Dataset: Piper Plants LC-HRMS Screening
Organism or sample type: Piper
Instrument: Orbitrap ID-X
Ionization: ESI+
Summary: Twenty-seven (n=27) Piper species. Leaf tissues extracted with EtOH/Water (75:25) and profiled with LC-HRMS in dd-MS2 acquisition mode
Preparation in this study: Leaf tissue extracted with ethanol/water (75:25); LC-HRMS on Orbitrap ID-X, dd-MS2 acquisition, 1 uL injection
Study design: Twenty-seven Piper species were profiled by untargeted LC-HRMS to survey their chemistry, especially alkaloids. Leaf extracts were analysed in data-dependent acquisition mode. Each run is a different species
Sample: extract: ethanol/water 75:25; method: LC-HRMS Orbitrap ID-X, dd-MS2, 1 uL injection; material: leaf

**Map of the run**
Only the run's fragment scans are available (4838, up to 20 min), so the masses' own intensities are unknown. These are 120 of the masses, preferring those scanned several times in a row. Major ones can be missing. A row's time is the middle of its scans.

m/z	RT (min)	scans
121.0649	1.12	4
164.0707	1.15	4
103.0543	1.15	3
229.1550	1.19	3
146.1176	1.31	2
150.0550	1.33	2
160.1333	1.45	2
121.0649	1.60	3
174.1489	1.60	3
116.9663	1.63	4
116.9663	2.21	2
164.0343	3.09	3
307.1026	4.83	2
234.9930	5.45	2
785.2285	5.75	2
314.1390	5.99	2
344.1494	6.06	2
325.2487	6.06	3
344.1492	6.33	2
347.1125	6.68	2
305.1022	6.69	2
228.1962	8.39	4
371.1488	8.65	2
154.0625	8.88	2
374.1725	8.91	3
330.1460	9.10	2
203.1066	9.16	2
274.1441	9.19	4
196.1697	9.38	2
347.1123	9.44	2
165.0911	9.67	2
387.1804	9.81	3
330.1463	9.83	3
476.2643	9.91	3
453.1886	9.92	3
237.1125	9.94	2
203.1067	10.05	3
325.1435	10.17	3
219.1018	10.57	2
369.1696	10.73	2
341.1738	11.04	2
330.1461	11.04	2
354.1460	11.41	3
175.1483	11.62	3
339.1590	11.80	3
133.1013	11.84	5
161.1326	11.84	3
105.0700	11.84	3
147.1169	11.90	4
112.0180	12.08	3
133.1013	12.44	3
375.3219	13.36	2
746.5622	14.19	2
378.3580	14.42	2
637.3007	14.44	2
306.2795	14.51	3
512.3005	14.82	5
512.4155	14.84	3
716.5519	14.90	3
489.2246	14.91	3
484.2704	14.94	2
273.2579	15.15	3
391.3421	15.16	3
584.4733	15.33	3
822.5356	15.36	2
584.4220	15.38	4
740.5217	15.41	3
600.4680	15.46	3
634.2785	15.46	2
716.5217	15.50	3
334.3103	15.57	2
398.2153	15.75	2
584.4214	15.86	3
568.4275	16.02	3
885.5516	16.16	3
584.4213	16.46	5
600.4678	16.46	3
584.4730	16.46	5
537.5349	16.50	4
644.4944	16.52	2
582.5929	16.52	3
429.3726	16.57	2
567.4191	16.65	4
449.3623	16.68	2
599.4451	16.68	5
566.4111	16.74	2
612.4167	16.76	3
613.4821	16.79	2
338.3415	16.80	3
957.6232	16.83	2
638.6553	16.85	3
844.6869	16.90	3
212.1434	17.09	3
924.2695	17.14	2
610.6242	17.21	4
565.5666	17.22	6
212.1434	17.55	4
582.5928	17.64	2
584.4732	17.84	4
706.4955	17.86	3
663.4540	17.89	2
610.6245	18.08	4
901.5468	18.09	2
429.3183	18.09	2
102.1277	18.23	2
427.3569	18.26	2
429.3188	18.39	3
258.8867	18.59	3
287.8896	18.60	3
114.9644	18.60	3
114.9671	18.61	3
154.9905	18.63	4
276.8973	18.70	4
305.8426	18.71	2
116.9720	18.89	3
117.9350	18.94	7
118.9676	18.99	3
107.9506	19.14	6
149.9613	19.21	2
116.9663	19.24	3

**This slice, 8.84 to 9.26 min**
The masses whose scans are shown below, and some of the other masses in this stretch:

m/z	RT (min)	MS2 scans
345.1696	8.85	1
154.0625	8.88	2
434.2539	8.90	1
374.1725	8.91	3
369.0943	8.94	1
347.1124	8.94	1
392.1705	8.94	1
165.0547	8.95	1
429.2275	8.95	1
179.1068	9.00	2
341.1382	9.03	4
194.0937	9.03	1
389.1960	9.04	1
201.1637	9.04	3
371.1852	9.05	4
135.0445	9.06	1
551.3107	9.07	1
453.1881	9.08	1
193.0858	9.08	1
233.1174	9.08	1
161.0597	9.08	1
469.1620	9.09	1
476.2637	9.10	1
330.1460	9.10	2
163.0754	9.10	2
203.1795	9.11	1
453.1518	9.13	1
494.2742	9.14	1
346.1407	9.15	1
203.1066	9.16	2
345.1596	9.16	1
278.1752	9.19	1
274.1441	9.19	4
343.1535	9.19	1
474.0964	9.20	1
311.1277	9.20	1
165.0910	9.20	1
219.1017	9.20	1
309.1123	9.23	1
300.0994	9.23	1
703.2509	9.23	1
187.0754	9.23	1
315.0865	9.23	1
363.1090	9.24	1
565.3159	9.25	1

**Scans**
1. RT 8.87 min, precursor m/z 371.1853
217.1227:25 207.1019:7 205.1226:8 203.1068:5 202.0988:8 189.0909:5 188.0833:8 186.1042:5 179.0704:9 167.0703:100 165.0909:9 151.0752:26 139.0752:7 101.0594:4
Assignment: Ion formula C22H27O5+; adduct and structure open.
Peaks: 101.0594 = C5H9O2+ | 139.0752 = C8H11O2+ | 151.0752 = C9H11O2+ | 165.0909 = C10H13O2+ | 167.0703 = C9H11O3+ | 179.0704 = C10H11O3+ | 189.0909 = C12H13O2+ | 203.1068 = C13H15O2+ | 205.1226 = C13H17O2+ | 207.1019 = C12H15O3+ | 217.1227 = C14H17O2+

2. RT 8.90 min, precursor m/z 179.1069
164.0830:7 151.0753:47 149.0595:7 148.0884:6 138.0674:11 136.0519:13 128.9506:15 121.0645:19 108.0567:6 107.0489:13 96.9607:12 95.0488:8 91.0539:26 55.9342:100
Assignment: C11H15O2+; most likely C11H14O2 as [M+H]+. No structure assigned.
Chance of each structure for C11H14O2 [M+H]+: 0.22 Methyl isoeugenol, CC=Cc1ccc(OC)c(OC)c1 | 0.78 other
Peaks: 91.0539 = C7H7+ (loss of C4H8O2) | 95.0488 = C6H7O+ (loss of C5H8O) | 107.0489 = C7H7O+ (loss of C4H8O) | 121.0645 = C8H9O+ (loss of C3H6O) | 136.0519 = C8H8O2+• | 138.0674 = C8H10O2+• | 149.0595 = C9H9O2+ (loss of C2H6) | 151.0753 = C9H11O2+ (loss of C2H4)

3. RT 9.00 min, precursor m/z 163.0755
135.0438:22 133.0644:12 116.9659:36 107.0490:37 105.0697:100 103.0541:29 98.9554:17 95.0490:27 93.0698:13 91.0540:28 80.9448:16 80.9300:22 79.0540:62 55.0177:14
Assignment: Ion formula C10H11O2+; adduct and structure open.
Chance of each structure for C10H12O3 [M+H-H2O]+: 0.18 1-(3,4-Methylenedioxyphenyl)-propane-1-ol, CCC(O)c1ccc2c(c1)OCO2 | 0.82 other
Peaks: 55.0177 = C3H3O+ | 79.0540 = C6H7+ (loss of C4H4O2) | 91.0540 = C7H7+ (loss of C3H4O2) | 93.0698 = C7H9+ (loss of C3H2O2) | 95.0490 = C6H7O+ (loss of C4H4O) | 103.0541 = C8H7+ (loss of C2H4O2) | 105.0697 = C8H9+ (loss of C2H2O2) | 107.0490 = C7H7O+ (loss of C3H4O) | 133.0644 = C9H9O+ (loss of CH2O) | 135.0438 = C8H7O2+ (loss of C2H4)

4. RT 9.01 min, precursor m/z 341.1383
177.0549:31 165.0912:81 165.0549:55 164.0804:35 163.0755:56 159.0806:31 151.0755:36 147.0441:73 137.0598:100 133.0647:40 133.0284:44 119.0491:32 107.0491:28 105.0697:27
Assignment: Ion formula C20H21O5+; adduct and structure open.
Peaks: 105.0697 = C8H9+ | 107.0491 = C7H7O+ | 119.0491 = C8H7O+ | 133.0284 = C8H5O2+ | 133.0647 = C9H9O+ | 137.0598 = C8H9O2+ | 147.0441 = C9H7O2+ | 151.0755 = C9H11O2+ | 159.0806 = C11H11O+ | 163.0755 = C10H11O2+ | 165.0549 = C9H9O3+ | 165.0912 = C10H13O2+ | 177.0549 = C10H9O3+

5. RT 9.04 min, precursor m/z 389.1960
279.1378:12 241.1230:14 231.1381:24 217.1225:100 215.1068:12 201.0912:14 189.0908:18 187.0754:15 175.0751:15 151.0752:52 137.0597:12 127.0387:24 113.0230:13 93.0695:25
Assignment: C22H29O6+; most likely C22H28O6 as [M+H]+. No structure assigned.
Peaks: 93.0695 = C7H9+ | 113.0230 = C5H5O3+ | 127.0387 = C6H7O3+ | 137.0597 = C8H9O2+ | 151.0752 = C9H11O2+ | 175.0751 = C11H11O2+ | 187.0754 = C12H11O2+ | 189.0908 = C12H13O2+ | 201.0912 = C13H13O2+ | 215.1068 = C14H15O2+ | 217.1225 = C14H17O2+ | 231.1381 = C15H19O2+ | 279.1378 = C19H19O2+

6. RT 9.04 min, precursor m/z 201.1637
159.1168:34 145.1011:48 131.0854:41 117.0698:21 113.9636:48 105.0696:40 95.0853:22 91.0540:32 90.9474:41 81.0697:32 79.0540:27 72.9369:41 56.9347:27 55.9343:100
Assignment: Ion formula probably C15H21+.
Peaks: 79.0540 = C6H7+ | 81.0697 = C6H9+ | 91.0540 = C7H7+ | 95.0853 = C7H11+ | 105.0696 = C8H9+ (loss of C7H12) | 117.0698 = C9H9+ (loss of C6H12) | 131.0854 = C10H11+ (loss of C5H10) | 145.1011 = C11H13+ (loss of C4H8) | 159.1168 = C12H15+ (loss of C3H6)

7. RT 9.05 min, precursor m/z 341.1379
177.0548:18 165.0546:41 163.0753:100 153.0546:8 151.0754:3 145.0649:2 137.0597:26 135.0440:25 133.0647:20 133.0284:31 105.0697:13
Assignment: Ion formula C20H21O5+; adduct and structure open.
Chance of each structure for C20H20O5 [M+H]+: 0.06 Futoenone, COC1=CC23CC(CC(c4ccc5c(c4)OCO5)C2C)OC3=CC1=O | 0.04 Burchellin, C=CCC12C=C(OC)C(=O)C=C1OC(c1ccc3c(c1)OCO3)C2C | 0.03 C=CCC12C(=O)C=C(OC)C(=O)C1C(c1ccc3c(c1)OCO3)C2C | 0.87 other
Peaks: 105.0697 = C8H9+ | 133.0284 = C8H5O2+ | 133.0647 = C9H9O+ | 135.0440 = C8H7O2+ | 137.0597 = C8H9O2+ | 153.0546 = C8H9O3+ | 163.0753 = C10H11O2+ | 165.0546 = C9H9O3+ | 177.0548 = C10H9O3+

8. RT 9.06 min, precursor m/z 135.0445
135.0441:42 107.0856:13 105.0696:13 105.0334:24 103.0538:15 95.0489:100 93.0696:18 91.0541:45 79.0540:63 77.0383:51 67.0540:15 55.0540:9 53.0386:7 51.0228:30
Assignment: Ion formula C8H7O2+; adduct and structure open.
Peaks: 51.0228 = C4H3+ (loss of C4H4O2) | 53.0386 = C4H5+ (loss of C4H2O2) | 77.0383 = C6H5+ (loss of C2H2O2) | 79.0540 = C6H7+ (loss of C2O2) | 91.0541 = C7H7+ (loss of CO2) | 105.0334 = C7H5O+ (loss of CH2O) | 135.0441 = precursor

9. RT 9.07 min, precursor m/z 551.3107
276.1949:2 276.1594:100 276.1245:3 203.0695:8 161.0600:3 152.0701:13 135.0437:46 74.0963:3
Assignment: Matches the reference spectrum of N-Isobutyl-5-(1,3-benzodioxol-5-yl)-4-pentenamide. Formula C16H21NO3, ion [2M+H]+, structure CC(C)CNC(=O)CCC=Cc1ccc2c(c1)OCO2. Compound class: Benzodioxoles.
Peaks: 74.0963 = C4H12N+ | 135.0437 = C8H7O2+ | 161.0600 = C10H9O2+ | 203.0695 = C12H11O3+ | 276.1594 = C16H22NO3+

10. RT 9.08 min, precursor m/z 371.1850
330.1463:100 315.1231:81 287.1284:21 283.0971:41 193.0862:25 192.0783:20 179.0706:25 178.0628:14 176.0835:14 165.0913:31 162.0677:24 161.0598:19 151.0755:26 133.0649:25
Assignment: C22H27O5+; most likely C22H26O5 as [M+H]+. No structure assigned.
Peaks: 133.0649 = C9H9O+ | 151.0755 = C9H11O2+ | 161.0598 = C10H9O2+ | 162.0677 = C10H10O2+• | 165.0913 = C10H13O2+ | 176.0835 = C11H12O2+• | 178.0628 = C10H10O3+• | 179.0706 = C10H11O3+ | 192.0783 = C11H12O3+• | 193.0862 = C11H13O3+ | 315.1231 = C18H19O5+ (loss of C4H8) | 330.1463 = C19H22O5+•

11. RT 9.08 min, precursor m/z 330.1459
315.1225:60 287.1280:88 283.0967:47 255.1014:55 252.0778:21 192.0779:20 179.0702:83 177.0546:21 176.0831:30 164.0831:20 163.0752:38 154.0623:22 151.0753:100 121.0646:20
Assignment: Fragments with one fitting formula: 151.0753 C9H11O2+, 121.0646 C8H9O+. Ranked ion formulas (unconfirmed): C17H20N3O4+, score 0.09.

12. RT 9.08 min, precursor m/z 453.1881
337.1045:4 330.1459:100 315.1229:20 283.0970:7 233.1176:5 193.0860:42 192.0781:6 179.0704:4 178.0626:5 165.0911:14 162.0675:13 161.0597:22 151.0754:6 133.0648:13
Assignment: C24H30NaO7+; most likely C24H30O7 as [M+Na]+. No structure assigned.
Chance of each structure for C24H30O7 [M+Na]+: 0.19 Piperkadsin b, C=CCC1(C(C)C(OC(C)=O)c2ccc(OC)c(OC)c2)C=C(OC)C(OC)=CC1=O | 0.15 C=CCc1cc(OC)c(OC)cc1OC(C)C(OC(C)=O)c1ccc(OC)c(OC)c1 | 0.04 C=CCc1ccc(OC)c(OC(C)C(OC(C)=O)c2ccc(OC)c(OC)c2)c1OC | 0.62 other
Peaks: 133.0648 = C9H9O+ | 151.0754 = C9H11O2+ | 161.0597 = C10H9O2+ | 162.0675 = C10H10O2+• | 165.0911 = C10H13O2+ | 179.0704 = C10H11O3+ | 193.0860 = C11H13O3+ | 233.1176 = C14H17O3+ | 283.0970 = C17H15O4+ | 315.1229 = C18H19O5+ | 330.1459 = C19H22O5+• | 337.1045 = C18H18NaO5+

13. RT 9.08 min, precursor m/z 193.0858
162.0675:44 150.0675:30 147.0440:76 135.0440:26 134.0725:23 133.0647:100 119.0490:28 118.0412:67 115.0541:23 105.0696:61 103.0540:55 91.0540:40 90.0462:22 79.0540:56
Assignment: Ion formula C11H13O3+; adduct and structure open. May be an in-source fragment.
Peaks: 79.0540 = C6H7+ | 90.0462 = C7H6+• | 91.0540 = C7H7+ | 103.0540 = C8H7+ (loss of C3H6O3) | 105.0696 = C8H9+ (loss of C3H4O3) | 115.0541 = C9H7+ (loss of C2H6O3) | 118.0412 = C8H6O+• | 119.0490 = C8H7O+ (loss of C3H6O2) | 133.0647 = C9H9O+ (loss of C2H4O2) | 134.0725 = C9H10O+• | 135.0440 = C8H7O2+ (loss of C3H6O) | 147.0440 = C9H7O2+ (loss of C2H6O) | 150.0675 = C9H10O2+• | 162.0675 = C10H10O2+•

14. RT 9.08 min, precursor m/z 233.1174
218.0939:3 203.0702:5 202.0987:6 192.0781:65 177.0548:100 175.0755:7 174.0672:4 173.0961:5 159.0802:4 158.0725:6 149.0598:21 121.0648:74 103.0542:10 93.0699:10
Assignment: Ion formula C14H17O3+; adduct and structure open.
Peaks: 93.0699 = C7H9+ | 103.0542 = C8H7+ | 121.0648 = C8H9O+ | 149.0598 = C9H9O2+ (loss of C5H8O) | 159.0802 = C11H11O+ (loss of C3H6O2) | 173.0961 = C12H13O+ (loss of C2H4O2) | 175.0755 = C11H11O2+ (loss of C3H6O) | 177.0548 = C10H9O3+ (loss of C4H8) | 192.0781 = C11H12O3+• | 203.0702 = C12H11O3+ (loss of C2H6)

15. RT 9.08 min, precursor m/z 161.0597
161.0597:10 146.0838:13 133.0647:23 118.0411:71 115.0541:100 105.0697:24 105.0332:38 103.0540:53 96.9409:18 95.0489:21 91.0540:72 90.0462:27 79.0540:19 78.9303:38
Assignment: Ion formula C10H9O2+; adduct and structure open.
Peaks: 79.0540 = C6H7+ (loss of C4H2O2) | 90.0462 = C7H6+• | 91.0540 = C7H7+ (loss of C3H2O2) | 95.0489 = C6H7O+ (loss of C4H2O) | 103.0540 = C8H7+ (loss of C2H2O2) | 105.0332 = C7H5O+ (loss of C3H4O) | 105.0697 = C8H9+ (loss of C2O2) | 115.0541 = C9H7+ (loss of CH2O2) | 118.0411 = C8H6O+• | 133.0647 = C9H9O+ (loss of CO) | 161.0597 = precursor

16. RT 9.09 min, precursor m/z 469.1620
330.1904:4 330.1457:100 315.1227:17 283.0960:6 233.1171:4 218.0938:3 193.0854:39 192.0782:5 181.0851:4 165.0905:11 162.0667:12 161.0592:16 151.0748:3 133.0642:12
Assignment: Appears at about the same time as scan 12, and together they fit one molecule, C24H30O7, as [M+Na]+ there and [M+K]+ here. From this scan alone: Unknown.

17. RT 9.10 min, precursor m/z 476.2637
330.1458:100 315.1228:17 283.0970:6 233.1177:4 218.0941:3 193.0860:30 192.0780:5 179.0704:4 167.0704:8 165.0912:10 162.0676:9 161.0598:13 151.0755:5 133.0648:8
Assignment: C26H38NO7+; most likely C26H34O7 as [M+NH4]+. No structure assigned.
Peaks: 133.0648 = C9H9O+ | 151.0755 = C9H11O2+ | 161.0598 = C10H9O2+ | 165.0912 = C10H13O2+ | 167.0704 = C9H11O3+ | 179.0704 = C10H11O3+ | 193.0860 = C11H13O3+ | 233.1177 = C14H17O3+ | 315.1228 = C18H19O5+ | 330.1458 = C19H22O5+•

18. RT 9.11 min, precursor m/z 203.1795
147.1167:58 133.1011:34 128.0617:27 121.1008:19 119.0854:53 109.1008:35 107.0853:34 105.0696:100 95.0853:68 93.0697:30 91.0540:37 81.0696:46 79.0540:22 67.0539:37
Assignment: Ion formula C15H23+; adduct and structure open.
Peaks: 67.0539 = C5H7+ | 79.0540 = C6H7+ | 81.0696 = C6H9+ | 91.0540 = C7H7+ | 93.0697 = C7H9+ | 95.0853 = C7H11+ | 105.0696 = C8H9+ (loss of C7H14) | 107.0853 = C8H11+ (loss of C7H12) | 109.1008 = C8H13+ (loss of C7H10) | 119.0854 = C9H11+ (loss of C6H12) | 121.1008 = C9H13+ (loss of C6H10) | 133.1011 = C10H13+ (loss of C5H10) | 147.1167 = C11H15+ (loss of C4H8)

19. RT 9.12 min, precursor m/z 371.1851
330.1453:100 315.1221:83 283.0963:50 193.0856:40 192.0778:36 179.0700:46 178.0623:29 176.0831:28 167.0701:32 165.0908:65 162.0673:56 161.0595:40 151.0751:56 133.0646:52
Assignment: Ion formula C22H27O5+; adduct and structure open.
Peaks: 133.0646 = C9H9O+ | 151.0751 = C9H11O2+ | 161.0595 = C10H9O2+ | 162.0673 = C10H10O2+• | 165.0908 = C10H13O2+ | 167.0701 = C9H11O3+ | 176.0831 = C11H12O2+• | 178.0623 = C10H10O3+• | 179.0700 = C10H11O3+ | 192.0778 = C11H12O3+• | 193.0856 = C11H13O3+ | 283.0963 = C17H15O4+ (loss of C5H12O) | 315.1221 = C18H19O5+ (loss of C4H8) | 330.1453 = C19H22O5+•

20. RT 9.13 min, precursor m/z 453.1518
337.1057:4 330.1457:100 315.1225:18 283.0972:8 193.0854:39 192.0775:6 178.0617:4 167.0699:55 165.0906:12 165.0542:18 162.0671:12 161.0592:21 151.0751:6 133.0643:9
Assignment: Ranked ion formulas (unconfirmed): C23H26NaO8+, score 0.13.

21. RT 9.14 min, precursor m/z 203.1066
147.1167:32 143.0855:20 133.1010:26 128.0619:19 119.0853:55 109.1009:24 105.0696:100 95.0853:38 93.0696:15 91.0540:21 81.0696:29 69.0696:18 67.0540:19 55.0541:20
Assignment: Ion formula C13H15O2+; adduct and structure open.
Peaks: 55.0541 = C4H7+ | 67.0540 = C5H7+ | 69.0696 = C5H9+ | 81.0696 = C6H9+ | 91.0540 = C7H7+ | 93.0696 = C7H9+ | 95.0853 = C7H11+ | 105.0696 = C8H9+ (loss of C5H6O2) | 119.0853 = C9H11+ (loss of C4H4O2) | 128.0619 = C10H8+• | 133.1010 = C10H13+ (loss of C3H2O2) | 143.0855 = C11H11+ (loss of C2H4O2) | 147.1167 = C11H15+ (loss of C2O2)

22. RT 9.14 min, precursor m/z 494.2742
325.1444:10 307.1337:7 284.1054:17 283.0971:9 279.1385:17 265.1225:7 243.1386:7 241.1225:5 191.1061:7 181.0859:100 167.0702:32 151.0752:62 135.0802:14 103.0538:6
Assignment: Ion formula probably C26H40NO8+. Another ion of the same compound would help confirm this.
Peaks: 103.0538 = C8H7+ | 135.0802 = C9H11O+ | 151.0752 = C9H11O2+ | 167.0702 = C9H11O3+ | 181.0859 = C10H13O3+ | 191.1061 = C12H15O2+ | 241.1225 = C16H17O2+ | 265.1225 = C18H17O2+

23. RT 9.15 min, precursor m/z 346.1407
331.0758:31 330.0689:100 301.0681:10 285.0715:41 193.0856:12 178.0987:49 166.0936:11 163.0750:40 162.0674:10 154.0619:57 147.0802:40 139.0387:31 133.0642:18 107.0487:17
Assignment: Fragments with one fitting formula: 139.0387 C7H7O3+, 107.0487 C7H7O+.

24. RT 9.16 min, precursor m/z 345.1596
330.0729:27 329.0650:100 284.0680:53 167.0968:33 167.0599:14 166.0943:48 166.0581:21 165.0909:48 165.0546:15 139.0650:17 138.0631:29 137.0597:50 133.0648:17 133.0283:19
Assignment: Fragments with one fitting formula: 165.0909 C10H13O2+, 137.0597 C8H9O2+.

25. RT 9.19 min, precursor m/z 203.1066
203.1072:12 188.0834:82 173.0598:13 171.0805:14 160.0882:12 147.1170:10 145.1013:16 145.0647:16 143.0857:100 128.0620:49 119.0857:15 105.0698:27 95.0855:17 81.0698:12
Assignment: Ion formula C13H15O2+; adduct and structure open.
Peaks: 81.0698 = C6H9+ | 95.0855 = C7H11+ | 105.0698 = C8H9+ (loss of C5H6O2) | 119.0857 = C9H11+ (loss of C4H4O2) | 128.0620 = C10H8+• | 143.0857 = C11H11+ (loss of C2H4O2) | 145.0647 = C10H9O+ (loss of C3H6O) | 145.1013 = C11H13+ (loss of C2H2O2) | 147.1170 = C11H15+ (loss of C2O2) | 160.0882 = C11H12O+• | 171.0805 = C12H11O+ (loss of CH4O) | 173.0598 = C11H9O2+ (loss of C2H6) | 188.0834 = C12H12O2+• | 203.1072 = precursor

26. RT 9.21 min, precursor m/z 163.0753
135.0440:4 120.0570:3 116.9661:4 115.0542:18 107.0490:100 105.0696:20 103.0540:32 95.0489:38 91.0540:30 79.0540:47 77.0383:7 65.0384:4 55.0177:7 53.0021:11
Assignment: Ion formula C10H11O2+; adduct and structure open.
Peaks: 53.0021 = C3HO+ | 55.0177 = C3H3O+ | 65.0384 = C5H5+ (loss of C5H6O2) | 77.0383 = C6H5+ (loss of C4H6O2) | 79.0540 = C6H7+ (loss of C4H4O2) | 91.0540 = C7H7+ (loss of C3H4O2) | 95.0489 = C6H7O+ (loss of C4H4O) | 103.0540 = C8H7+ (loss of C2H4O2) | 105.0696 = C8H9+ (loss of C2H2O2) | 107.0490 = C7H7O+ (loss of C3H4O) | 115.0542 = C9H7+ (loss of CH4O2)

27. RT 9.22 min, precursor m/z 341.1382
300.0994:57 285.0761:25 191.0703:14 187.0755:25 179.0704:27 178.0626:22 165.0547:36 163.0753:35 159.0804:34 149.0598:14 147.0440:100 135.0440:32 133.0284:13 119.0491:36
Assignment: Level 3: C20H20O5 | [M+H]+ | Burchellin or isomer | C=CCC12C=C(OC)C(=O)C=C1OC(c1ccc3c(c1)OCO3)C2C. Compound class: 2-arylbenzofuran flavonoids.
Peaks: 119.0491 = C8H7O+ | 133.0284 = C8H5O2+ | 135.0440 = C8H7O2+ | 147.0440 = C9H7O2+ | 149.0598 = C9H9O2+ | 159.0804 = C11H11O+ | 163.0753 = C10H11O2+ | 165.0547 = C9H9O3+ | 179.0704 = C10H11O3+ | 187.0755 = C12H11O2+ | 285.0761 = C16H13O5+ (loss of C4H8) | 300.0994 = C17H16O5+•

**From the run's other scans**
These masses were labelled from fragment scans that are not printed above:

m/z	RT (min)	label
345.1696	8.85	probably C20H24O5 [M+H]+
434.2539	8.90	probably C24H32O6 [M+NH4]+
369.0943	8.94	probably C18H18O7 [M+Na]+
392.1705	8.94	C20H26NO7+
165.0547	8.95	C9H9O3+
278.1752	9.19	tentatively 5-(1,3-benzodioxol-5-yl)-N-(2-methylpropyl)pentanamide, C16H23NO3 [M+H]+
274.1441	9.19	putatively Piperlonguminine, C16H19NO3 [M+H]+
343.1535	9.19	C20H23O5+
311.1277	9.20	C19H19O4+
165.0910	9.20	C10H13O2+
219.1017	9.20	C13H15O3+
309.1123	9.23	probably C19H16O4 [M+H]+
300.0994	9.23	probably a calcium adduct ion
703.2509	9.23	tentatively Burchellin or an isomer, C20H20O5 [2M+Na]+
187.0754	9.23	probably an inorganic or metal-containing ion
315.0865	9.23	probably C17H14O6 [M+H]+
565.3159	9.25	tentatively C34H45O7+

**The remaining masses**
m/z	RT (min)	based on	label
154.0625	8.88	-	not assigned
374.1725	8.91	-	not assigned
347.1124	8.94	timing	probably [M+H]+ of the molecule that gives 369.0943 (C18H18O7)
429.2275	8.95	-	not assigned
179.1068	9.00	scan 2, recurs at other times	probably C11H14O2 [M+H]+ (perhaps background, or a peak's tail)
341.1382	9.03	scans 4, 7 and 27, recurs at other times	tentatively Burchellin or an isomer, C20H20O5 [M+H]+ (perhaps background, or a peak's tail)
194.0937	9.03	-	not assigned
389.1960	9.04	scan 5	probably C22H28O6 [M+H]+
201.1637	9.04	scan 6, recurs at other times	tentatively C15H21+ (perhaps background, or a peak's tail)
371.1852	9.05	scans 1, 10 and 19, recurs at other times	probably C22H26O5 [M+H]+ (perhaps background, or a peak's tail)
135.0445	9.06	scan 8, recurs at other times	C8H7O2+ (perhaps background, or a peak's tail)
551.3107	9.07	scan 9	putatively N-Isobutyl-5-(1,3-benzodioxol-5-yl)-4-pentenamide, C16H21NO3 [2M+H]+
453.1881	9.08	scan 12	probably C24H30O7 [M+Na]+
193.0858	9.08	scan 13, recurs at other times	C11H13O3+ (perhaps background, or a peak's tail)
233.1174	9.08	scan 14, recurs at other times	C14H17O3+ (perhaps background, or a peak's tail)
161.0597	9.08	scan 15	C10H9O2+
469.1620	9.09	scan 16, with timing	probably [M+K]+ of the molecule that gives 453.1881 (C24H30O7)
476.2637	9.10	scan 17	probably C26H34O7 [M+NH4]+
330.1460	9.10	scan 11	not assigned
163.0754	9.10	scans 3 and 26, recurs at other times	C10H11O2+ (perhaps background, or a peak's tail)
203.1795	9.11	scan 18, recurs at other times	C15H23+ (perhaps background, or a peak's tail)
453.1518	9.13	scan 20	not assigned
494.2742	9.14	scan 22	tentatively C26H40NO8+
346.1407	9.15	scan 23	not assigned
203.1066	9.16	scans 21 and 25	C13H15O2+
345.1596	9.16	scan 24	not assigned
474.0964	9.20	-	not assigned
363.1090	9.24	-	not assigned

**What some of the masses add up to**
- At 8.94 min, 2 masses probably come from one molecule, C18H18O7: 369.0943 [M+Na]+ and 347.1124 [M+H]+.
- At 9.08 min, 2 masses probably come from one molecule, C24H30O7: 453.1881 [M+Na]+ and 469.1620 [M+K]+.